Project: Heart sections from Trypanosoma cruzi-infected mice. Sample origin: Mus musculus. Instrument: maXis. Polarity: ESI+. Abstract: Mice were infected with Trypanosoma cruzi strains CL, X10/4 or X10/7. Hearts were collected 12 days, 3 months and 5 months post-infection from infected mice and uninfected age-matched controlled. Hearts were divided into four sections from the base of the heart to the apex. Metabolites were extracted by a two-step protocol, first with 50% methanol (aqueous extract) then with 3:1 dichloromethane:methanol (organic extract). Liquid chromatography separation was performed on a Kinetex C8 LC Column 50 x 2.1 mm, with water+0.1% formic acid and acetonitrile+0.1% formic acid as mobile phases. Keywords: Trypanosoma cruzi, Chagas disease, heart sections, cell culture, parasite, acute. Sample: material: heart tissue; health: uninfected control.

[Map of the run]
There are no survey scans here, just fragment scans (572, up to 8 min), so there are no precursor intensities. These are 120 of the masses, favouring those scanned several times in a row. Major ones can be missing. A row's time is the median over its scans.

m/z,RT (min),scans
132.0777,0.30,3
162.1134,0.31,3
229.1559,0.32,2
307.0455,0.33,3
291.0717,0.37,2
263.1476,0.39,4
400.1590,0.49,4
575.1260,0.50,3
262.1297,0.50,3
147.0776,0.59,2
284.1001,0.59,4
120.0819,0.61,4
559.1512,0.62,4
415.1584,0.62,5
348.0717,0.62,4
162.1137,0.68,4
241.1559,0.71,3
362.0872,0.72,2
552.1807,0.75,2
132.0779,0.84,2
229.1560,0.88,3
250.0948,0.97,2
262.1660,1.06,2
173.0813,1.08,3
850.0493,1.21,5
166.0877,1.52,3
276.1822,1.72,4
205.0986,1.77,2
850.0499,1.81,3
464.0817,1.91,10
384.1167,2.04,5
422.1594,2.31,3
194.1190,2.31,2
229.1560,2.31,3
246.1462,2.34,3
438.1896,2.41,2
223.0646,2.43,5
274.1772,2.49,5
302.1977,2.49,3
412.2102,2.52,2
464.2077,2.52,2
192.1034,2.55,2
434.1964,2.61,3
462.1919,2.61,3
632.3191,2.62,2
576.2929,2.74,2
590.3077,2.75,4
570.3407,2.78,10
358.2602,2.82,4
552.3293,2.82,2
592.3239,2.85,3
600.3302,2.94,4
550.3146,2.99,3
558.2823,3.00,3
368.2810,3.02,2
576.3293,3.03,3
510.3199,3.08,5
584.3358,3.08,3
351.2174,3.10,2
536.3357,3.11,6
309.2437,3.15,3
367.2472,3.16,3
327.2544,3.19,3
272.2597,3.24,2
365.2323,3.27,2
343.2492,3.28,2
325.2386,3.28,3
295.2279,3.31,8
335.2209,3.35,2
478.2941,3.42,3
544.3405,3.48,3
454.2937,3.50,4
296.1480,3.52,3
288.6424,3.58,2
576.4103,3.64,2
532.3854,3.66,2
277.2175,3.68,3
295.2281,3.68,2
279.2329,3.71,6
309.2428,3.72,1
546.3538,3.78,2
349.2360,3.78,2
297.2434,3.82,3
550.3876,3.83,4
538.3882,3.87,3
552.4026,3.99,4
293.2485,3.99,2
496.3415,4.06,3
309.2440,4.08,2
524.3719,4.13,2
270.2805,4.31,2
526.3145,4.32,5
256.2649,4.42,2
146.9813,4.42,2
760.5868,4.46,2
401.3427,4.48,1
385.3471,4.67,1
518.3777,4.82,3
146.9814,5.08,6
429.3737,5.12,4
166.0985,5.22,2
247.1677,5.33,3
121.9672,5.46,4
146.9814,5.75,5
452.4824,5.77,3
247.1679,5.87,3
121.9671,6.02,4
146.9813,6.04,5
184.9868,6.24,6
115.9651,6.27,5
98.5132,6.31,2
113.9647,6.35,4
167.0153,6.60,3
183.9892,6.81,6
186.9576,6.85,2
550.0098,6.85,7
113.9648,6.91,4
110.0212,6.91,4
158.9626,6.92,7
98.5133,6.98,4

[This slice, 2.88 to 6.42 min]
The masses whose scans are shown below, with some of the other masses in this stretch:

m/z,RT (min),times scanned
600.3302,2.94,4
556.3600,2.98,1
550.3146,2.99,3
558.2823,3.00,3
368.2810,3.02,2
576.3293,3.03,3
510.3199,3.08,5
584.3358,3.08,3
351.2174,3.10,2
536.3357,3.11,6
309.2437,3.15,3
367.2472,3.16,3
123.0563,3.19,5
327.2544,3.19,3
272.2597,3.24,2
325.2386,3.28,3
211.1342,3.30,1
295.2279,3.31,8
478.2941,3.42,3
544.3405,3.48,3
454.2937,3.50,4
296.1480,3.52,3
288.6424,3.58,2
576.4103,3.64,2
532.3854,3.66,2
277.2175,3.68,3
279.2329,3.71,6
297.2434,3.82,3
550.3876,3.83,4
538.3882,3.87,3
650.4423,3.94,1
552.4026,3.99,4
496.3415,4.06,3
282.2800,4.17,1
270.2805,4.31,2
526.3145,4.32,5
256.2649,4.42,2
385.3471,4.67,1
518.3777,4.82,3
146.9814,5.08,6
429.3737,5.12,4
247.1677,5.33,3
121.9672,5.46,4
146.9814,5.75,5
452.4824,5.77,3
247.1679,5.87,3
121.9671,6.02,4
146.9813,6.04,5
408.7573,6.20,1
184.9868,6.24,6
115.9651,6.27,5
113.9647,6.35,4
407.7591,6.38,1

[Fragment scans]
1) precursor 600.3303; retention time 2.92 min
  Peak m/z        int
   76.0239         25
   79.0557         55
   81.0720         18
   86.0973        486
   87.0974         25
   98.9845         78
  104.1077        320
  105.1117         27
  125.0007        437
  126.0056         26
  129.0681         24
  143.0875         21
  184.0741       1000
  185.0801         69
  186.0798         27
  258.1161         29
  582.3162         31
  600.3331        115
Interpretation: C30H51NO9P+; most likely C30H50NO9P as [M+H]+. No structure assigned. Likely class: Glycerophospholipids.
Peaks:
- 600.3331: C30H51NO9P+ (precursor)
- 184.0741: C5H15NO4P+
- 125.0007: C2H6O4P+
- 104.1077: C5H14NO+
- 98.9845: H4O4P+
- 86.0973: C5H12N+
- 79.0557: C6H7+

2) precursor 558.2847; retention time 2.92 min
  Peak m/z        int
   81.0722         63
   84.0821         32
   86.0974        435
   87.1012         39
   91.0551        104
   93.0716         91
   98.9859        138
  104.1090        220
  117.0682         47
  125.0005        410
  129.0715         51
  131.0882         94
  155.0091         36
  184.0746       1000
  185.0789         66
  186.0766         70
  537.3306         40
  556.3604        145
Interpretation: Fragments with one fitting formula: 129.0715 C10H9+, 104.1090 C5H14NO+, 93.0716 C7H9+, 91.0551 C7H7+, 86.0974 C5H12N+.

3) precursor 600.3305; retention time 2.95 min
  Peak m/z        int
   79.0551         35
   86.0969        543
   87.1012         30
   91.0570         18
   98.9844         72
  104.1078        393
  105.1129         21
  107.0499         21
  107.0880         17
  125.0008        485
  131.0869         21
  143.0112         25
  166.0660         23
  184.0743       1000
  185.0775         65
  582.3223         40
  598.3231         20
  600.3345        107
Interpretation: C30H51NO9P+; most likely C30H50NO9P as [M+H]+. No structure assigned. Likely class: Glycerophospholipids.
Peaks:
- 600.3345: C30H51NO9P+ (precursor)
- 184.0743: C5H15NO4P+
- 125.0008: C2H6O4P+
- 104.1078: C5H14NO+
- 98.9844: H4O4P+
- 86.0969: C5H12N+

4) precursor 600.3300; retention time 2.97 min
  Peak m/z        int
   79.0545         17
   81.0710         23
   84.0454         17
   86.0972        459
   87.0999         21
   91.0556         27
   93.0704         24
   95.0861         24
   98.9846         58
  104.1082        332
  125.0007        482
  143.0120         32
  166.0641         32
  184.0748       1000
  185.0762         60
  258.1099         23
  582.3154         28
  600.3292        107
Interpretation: C30H51NO9P+; most likely C30H50NO9P as [M+H]+. No structure assigned. Likely class: Glycerophospholipids.
Peaks:
- 600.3292: C30H51NO9P+ (precursor)
- 184.0748: C5H15NO4P+
- 125.0007: C2H6O4P+
- 104.1082: C5H14NO+
- 98.9846: H4O4P+
- 86.0972: C5H12N+

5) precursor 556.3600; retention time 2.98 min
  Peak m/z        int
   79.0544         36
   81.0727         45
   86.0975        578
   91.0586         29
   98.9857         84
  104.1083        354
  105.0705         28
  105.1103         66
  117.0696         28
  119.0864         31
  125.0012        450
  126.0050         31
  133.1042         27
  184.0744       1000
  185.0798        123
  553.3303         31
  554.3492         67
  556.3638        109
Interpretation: Ion formula C26H55NO9P+; adduct and structure open. This ion alone may not settle the call.
Peaks:
- 556.3638: C26H55NO9P+ (precursor)
- 184.0744: C5H15NO4P+
- 125.0012: C2H6O4P+
- 104.1083: C5H14NO+
- 98.9857: H4O4P+
- 86.0975: C5H12N+

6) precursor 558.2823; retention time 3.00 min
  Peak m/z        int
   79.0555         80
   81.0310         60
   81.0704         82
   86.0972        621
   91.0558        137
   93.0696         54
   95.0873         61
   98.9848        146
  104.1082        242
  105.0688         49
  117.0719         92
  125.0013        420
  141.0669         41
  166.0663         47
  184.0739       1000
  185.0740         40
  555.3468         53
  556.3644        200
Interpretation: Fragments with one fitting formula: 104.1082 C5H14NO+, 95.0873 C7H11+, 91.0558 C7H7+, 86.0972 C5H12N+, 79.0555 C6H7+.

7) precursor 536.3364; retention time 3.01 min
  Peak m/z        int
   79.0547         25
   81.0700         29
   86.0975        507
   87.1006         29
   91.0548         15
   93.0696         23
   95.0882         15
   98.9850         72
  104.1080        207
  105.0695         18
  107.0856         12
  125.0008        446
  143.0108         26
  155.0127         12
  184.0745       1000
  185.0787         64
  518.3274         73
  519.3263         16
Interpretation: C26H51NO8P+; most likely C26H50NO8P as [M+H]+. No structure assigned. Likely class: Glycerophospholipids.
Peaks:
- 518.3274: C26H49NO7P+
- 184.0745: C5H15NO4P+
- 125.0008: C2H6O4P+
- 104.1080: C5H14NO+
- 98.9850: H4O4P+
- 86.0975: C5H12N+

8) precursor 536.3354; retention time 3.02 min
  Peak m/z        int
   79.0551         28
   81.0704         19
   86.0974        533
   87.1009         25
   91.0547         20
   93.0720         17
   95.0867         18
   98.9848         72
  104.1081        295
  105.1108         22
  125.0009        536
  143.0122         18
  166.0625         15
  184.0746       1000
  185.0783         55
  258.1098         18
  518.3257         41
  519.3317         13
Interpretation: C26H51NO8P+; most likely C26H50NO8P as [M+H]+. No structure assigned. Likely class: Glycerophospholipids.
Peaks:
- 518.3257: C26H49NO7P+
- 184.0746: C5H15NO4P+
- 125.0009: C2H6O4P+
- 104.1081: C5H14NO+
- 98.9848: H4O4P+
- 86.0974: C5H12N+

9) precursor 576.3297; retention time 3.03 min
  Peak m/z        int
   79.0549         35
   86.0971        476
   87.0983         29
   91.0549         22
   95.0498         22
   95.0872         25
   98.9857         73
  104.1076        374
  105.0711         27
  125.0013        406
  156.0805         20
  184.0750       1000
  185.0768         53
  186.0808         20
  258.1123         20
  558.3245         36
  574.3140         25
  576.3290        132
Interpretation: C28H51NO9P+; most likely C28H50NO9P as [M+H]+. No structure assigned. Likely class: Glycerophospholipids.
Peaks:
- 576.3290: C28H51NO9P+ (precursor)
- 184.0750: C5H15NO4P+
- 125.0013: C2H6O4P+
- 104.1076: C5H14NO+
- 98.9857: H4O4P+
- 86.0971: C5H12N+

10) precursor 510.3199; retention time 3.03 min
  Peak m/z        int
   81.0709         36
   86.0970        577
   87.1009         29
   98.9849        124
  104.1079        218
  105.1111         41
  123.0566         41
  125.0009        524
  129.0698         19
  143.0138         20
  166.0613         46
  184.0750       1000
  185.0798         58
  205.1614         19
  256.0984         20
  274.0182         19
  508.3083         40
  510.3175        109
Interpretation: A weak lead: LPC 16:1;O, C24H48NO8P, [M+H]+.
Peaks:
- 510.3175: C24H49NO8P+ (precursor)
- 184.0750: C5H15NO4P+
- 125.0009: C2H6O4P+
- 104.1079: C5H14NO+
- 98.9849: H4O4P+
- 86.0970: C5H12N+

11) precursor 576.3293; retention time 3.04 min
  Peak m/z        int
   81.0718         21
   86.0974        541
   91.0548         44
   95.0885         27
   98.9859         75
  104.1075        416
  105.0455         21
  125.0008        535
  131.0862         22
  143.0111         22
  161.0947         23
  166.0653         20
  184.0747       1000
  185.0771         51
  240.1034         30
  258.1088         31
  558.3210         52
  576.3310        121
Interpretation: C28H51NO9P+; most likely C28H50NO9P as [M+H]+. No structure assigned. Likely class: Glycerophospholipids.
Peaks:
- 576.3310: C28H51NO9P+ (precursor)
- 558.3210: C28H49NO8P+
- 184.0747: C5H15NO4P+
- 125.0008: C2H6O4P+
- 104.1075: C5H14NO+
- 98.9859: H4O4P+
- 91.0548: C7H7+
- 86.0974: C5H12N+

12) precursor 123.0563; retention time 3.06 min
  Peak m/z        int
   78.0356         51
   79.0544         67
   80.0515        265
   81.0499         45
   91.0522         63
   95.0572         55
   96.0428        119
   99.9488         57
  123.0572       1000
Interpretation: Ion formula C6H7N2O+; adduct and structure open. This scan alone may not settle the call.

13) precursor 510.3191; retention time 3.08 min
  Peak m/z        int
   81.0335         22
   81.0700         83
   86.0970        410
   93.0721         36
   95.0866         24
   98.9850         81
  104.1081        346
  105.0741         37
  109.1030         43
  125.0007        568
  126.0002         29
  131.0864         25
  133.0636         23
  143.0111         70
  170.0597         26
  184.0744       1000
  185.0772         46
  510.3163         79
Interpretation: A weak lead: LPC 16:1;O, C24H48NO8P, [M+H]+.
Peaks:
- 184.0744: C5H15NO4P+
- 143.0111: C2H8O5P+
- 125.0007: C2H6O4P+
- 109.1030: C8H13+
- 104.1081: C5H14NO+
- 98.9850: H4O4P+
- 86.0970: C5H12N+
- 81.0700: C6H9+

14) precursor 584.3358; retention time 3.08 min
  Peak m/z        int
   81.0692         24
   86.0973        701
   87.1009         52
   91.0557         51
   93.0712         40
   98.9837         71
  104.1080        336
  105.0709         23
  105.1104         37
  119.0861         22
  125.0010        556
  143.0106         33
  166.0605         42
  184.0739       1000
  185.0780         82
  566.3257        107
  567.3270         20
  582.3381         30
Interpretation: A weak lead: LPC 22:6;O, C30H50NO8P, [M+H]+.
Peaks:
- 566.3257: C30H49NO7P+
- 184.0739: C5H15NO4P+
- 125.0010: C2H6O4P+
- 104.1080: C5H14NO+
- 98.9837: H4O4P+
- 91.0557: C7H7+
- 86.0973: C5H12N+

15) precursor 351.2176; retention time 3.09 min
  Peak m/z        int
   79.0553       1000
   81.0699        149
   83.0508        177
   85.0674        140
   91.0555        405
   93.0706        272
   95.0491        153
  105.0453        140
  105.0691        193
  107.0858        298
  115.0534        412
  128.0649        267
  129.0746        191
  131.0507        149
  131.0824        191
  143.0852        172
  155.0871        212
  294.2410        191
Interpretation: C20H31O5+; most likely C20H30O5 as [M+H]+. No structure assigned.
Peaks:
- 155.0871: C12H11+
- 143.0852: C11H11+
- 131.0507: C9H7O+
- 107.0858: C8H11+
- 105.0691: C8H9+
- 95.0491: C6H7O+
- 93.0706: C7H9+
- 91.0555: C7H7+
- 83.0508: C5H7O+
- 81.0699: C6H9+
- 79.0553: C6H7+

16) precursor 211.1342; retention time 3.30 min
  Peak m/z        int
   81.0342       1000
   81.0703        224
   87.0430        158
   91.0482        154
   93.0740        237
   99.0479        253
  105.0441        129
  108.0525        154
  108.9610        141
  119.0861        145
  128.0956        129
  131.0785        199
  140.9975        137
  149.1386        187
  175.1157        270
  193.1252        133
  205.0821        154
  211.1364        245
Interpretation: Ion formula probably C12H19O3+.

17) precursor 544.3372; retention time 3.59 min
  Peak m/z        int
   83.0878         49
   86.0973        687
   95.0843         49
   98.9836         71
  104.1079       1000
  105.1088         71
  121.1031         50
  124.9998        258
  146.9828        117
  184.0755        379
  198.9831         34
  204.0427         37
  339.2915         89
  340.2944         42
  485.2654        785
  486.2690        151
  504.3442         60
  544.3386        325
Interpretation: [M+Na]+ of C26H52NO7P. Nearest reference: LPC 18:1; the fit is partial. The chain is known only by its carbons and double bonds. Compound class: lysophosphatidylcholine.
Peaks:
- 544.3386: C26H52NNaO7P+ (precursor)
- 146.9828: C2H5NaO4P+
- 104.1079: C5H14NO+
- 86.0973: C5H12N+
- 83.0878: C6H11+

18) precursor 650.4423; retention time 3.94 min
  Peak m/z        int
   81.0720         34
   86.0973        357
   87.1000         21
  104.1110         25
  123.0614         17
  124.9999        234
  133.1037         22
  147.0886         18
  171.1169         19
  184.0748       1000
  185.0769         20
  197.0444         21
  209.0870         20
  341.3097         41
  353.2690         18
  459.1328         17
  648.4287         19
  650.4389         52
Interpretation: A weak lead: PC 25:1;O, C33H65NO9P, [M]+.
Peaks:
- 650.4389: C33H65NO9P+ (precursor)
- 341.3097: C21H41O3+
- 184.0748: C5H15NO4P+
- 124.9999: C2H6O4P+
- 86.0973: C5H12N+

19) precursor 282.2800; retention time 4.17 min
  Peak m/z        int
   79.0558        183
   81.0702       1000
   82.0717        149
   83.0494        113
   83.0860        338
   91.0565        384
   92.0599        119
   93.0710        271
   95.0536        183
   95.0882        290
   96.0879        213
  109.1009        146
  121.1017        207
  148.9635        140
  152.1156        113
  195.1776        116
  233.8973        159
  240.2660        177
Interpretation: Ion formula C18H36NO+; adduct and structure open.
Peaks:
- 195.1776: C13H23O+
- 121.1017: C9H13+
- 109.1009: C8H13+
- 93.0710: C7H9+
- 91.0565: C7H7+
- 83.0860: C6H11+
- 83.0494: C5H7O+
- 81.0702: C6H9+
- 79.0558: C6H7+

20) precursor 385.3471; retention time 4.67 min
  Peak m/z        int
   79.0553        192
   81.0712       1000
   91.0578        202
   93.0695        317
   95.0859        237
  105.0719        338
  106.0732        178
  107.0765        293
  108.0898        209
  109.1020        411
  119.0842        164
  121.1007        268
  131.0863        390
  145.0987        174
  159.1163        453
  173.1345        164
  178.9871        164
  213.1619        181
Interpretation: Ion formula C27H45O+; adduct and structure open. Likely class: Steroids and steroid derivatives.
Peaks:
- 173.1345: C13H17+
- 131.0863: C10H11+
- 121.1007: C9H13+
- 109.1020: C8H13+
- 105.0719: C8H9+
- 95.0859: C7H11+
- 93.0695: C7H9+
- 81.0712: C6H9+
- 79.0553: C6H7+

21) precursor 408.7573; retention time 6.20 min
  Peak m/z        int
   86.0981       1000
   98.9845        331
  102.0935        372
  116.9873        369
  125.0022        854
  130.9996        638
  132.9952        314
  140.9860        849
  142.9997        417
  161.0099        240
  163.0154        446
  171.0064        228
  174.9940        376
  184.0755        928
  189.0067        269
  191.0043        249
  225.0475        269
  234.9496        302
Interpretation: Fragments with one fitting formula: 102.0935 C5H12NO+, 86.0981 C5H12N+.

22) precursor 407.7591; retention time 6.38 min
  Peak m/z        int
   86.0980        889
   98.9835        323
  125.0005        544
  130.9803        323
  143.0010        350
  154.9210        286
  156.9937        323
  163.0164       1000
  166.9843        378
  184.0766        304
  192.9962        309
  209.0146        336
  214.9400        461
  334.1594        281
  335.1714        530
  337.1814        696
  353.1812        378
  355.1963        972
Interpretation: Fragments with one fitting formula: 86.0980 C5H12N+.

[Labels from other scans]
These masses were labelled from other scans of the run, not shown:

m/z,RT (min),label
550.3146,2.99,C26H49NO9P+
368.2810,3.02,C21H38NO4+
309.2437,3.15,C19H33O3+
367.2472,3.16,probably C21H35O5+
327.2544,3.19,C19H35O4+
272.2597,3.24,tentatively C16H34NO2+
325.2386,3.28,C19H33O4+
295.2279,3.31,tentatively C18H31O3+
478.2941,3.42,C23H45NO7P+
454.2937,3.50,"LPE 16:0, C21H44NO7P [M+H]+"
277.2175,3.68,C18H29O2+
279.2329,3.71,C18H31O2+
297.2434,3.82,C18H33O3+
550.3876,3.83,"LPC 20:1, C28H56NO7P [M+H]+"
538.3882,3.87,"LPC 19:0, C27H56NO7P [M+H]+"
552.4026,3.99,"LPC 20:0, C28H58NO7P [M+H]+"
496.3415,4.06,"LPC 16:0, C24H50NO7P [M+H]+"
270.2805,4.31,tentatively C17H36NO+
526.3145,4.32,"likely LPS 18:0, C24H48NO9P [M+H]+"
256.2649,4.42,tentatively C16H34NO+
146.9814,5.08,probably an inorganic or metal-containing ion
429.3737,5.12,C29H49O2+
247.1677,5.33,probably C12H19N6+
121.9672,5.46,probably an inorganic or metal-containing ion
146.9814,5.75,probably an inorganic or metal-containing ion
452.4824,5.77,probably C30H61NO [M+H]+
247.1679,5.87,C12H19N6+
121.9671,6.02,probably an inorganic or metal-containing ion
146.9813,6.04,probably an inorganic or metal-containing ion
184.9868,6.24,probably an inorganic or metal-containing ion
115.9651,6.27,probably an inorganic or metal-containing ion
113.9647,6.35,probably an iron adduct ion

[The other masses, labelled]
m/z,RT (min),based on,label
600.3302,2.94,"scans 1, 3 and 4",probably C30H50NO9P [M+H]+
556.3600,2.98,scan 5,probably C26H55NO9P+
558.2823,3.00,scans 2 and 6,unknown
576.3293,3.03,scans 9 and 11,probably C28H50NO9P [M+H]+
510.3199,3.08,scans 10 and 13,"tentatively LPC 16:1;O, C24H48NO8P [M+H]+"
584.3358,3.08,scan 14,"tentatively LPC 22:6;O, C30H50NO8P [M+H]+"
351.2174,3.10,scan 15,probably C20H30O5 [M+H]+
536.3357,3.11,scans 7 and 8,probably C26H50NO8P [M+H]+
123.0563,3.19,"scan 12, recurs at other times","probably C6H7N2O+ (perhaps background, or a peak's tail)"
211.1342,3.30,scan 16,tentatively C12H19O3+
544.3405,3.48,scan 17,"tentatively LPC 18:1 or an isomer, C26H52NO7P [M+Na]+"
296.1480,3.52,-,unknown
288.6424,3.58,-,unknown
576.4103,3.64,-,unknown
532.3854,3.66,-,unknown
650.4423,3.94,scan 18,"tentatively PC 25:1;O, C33H65NO9P [M]+"
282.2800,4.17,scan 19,C18H36NO+
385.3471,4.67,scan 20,C27H45O+
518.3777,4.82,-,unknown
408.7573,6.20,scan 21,unknown
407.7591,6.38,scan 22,unknown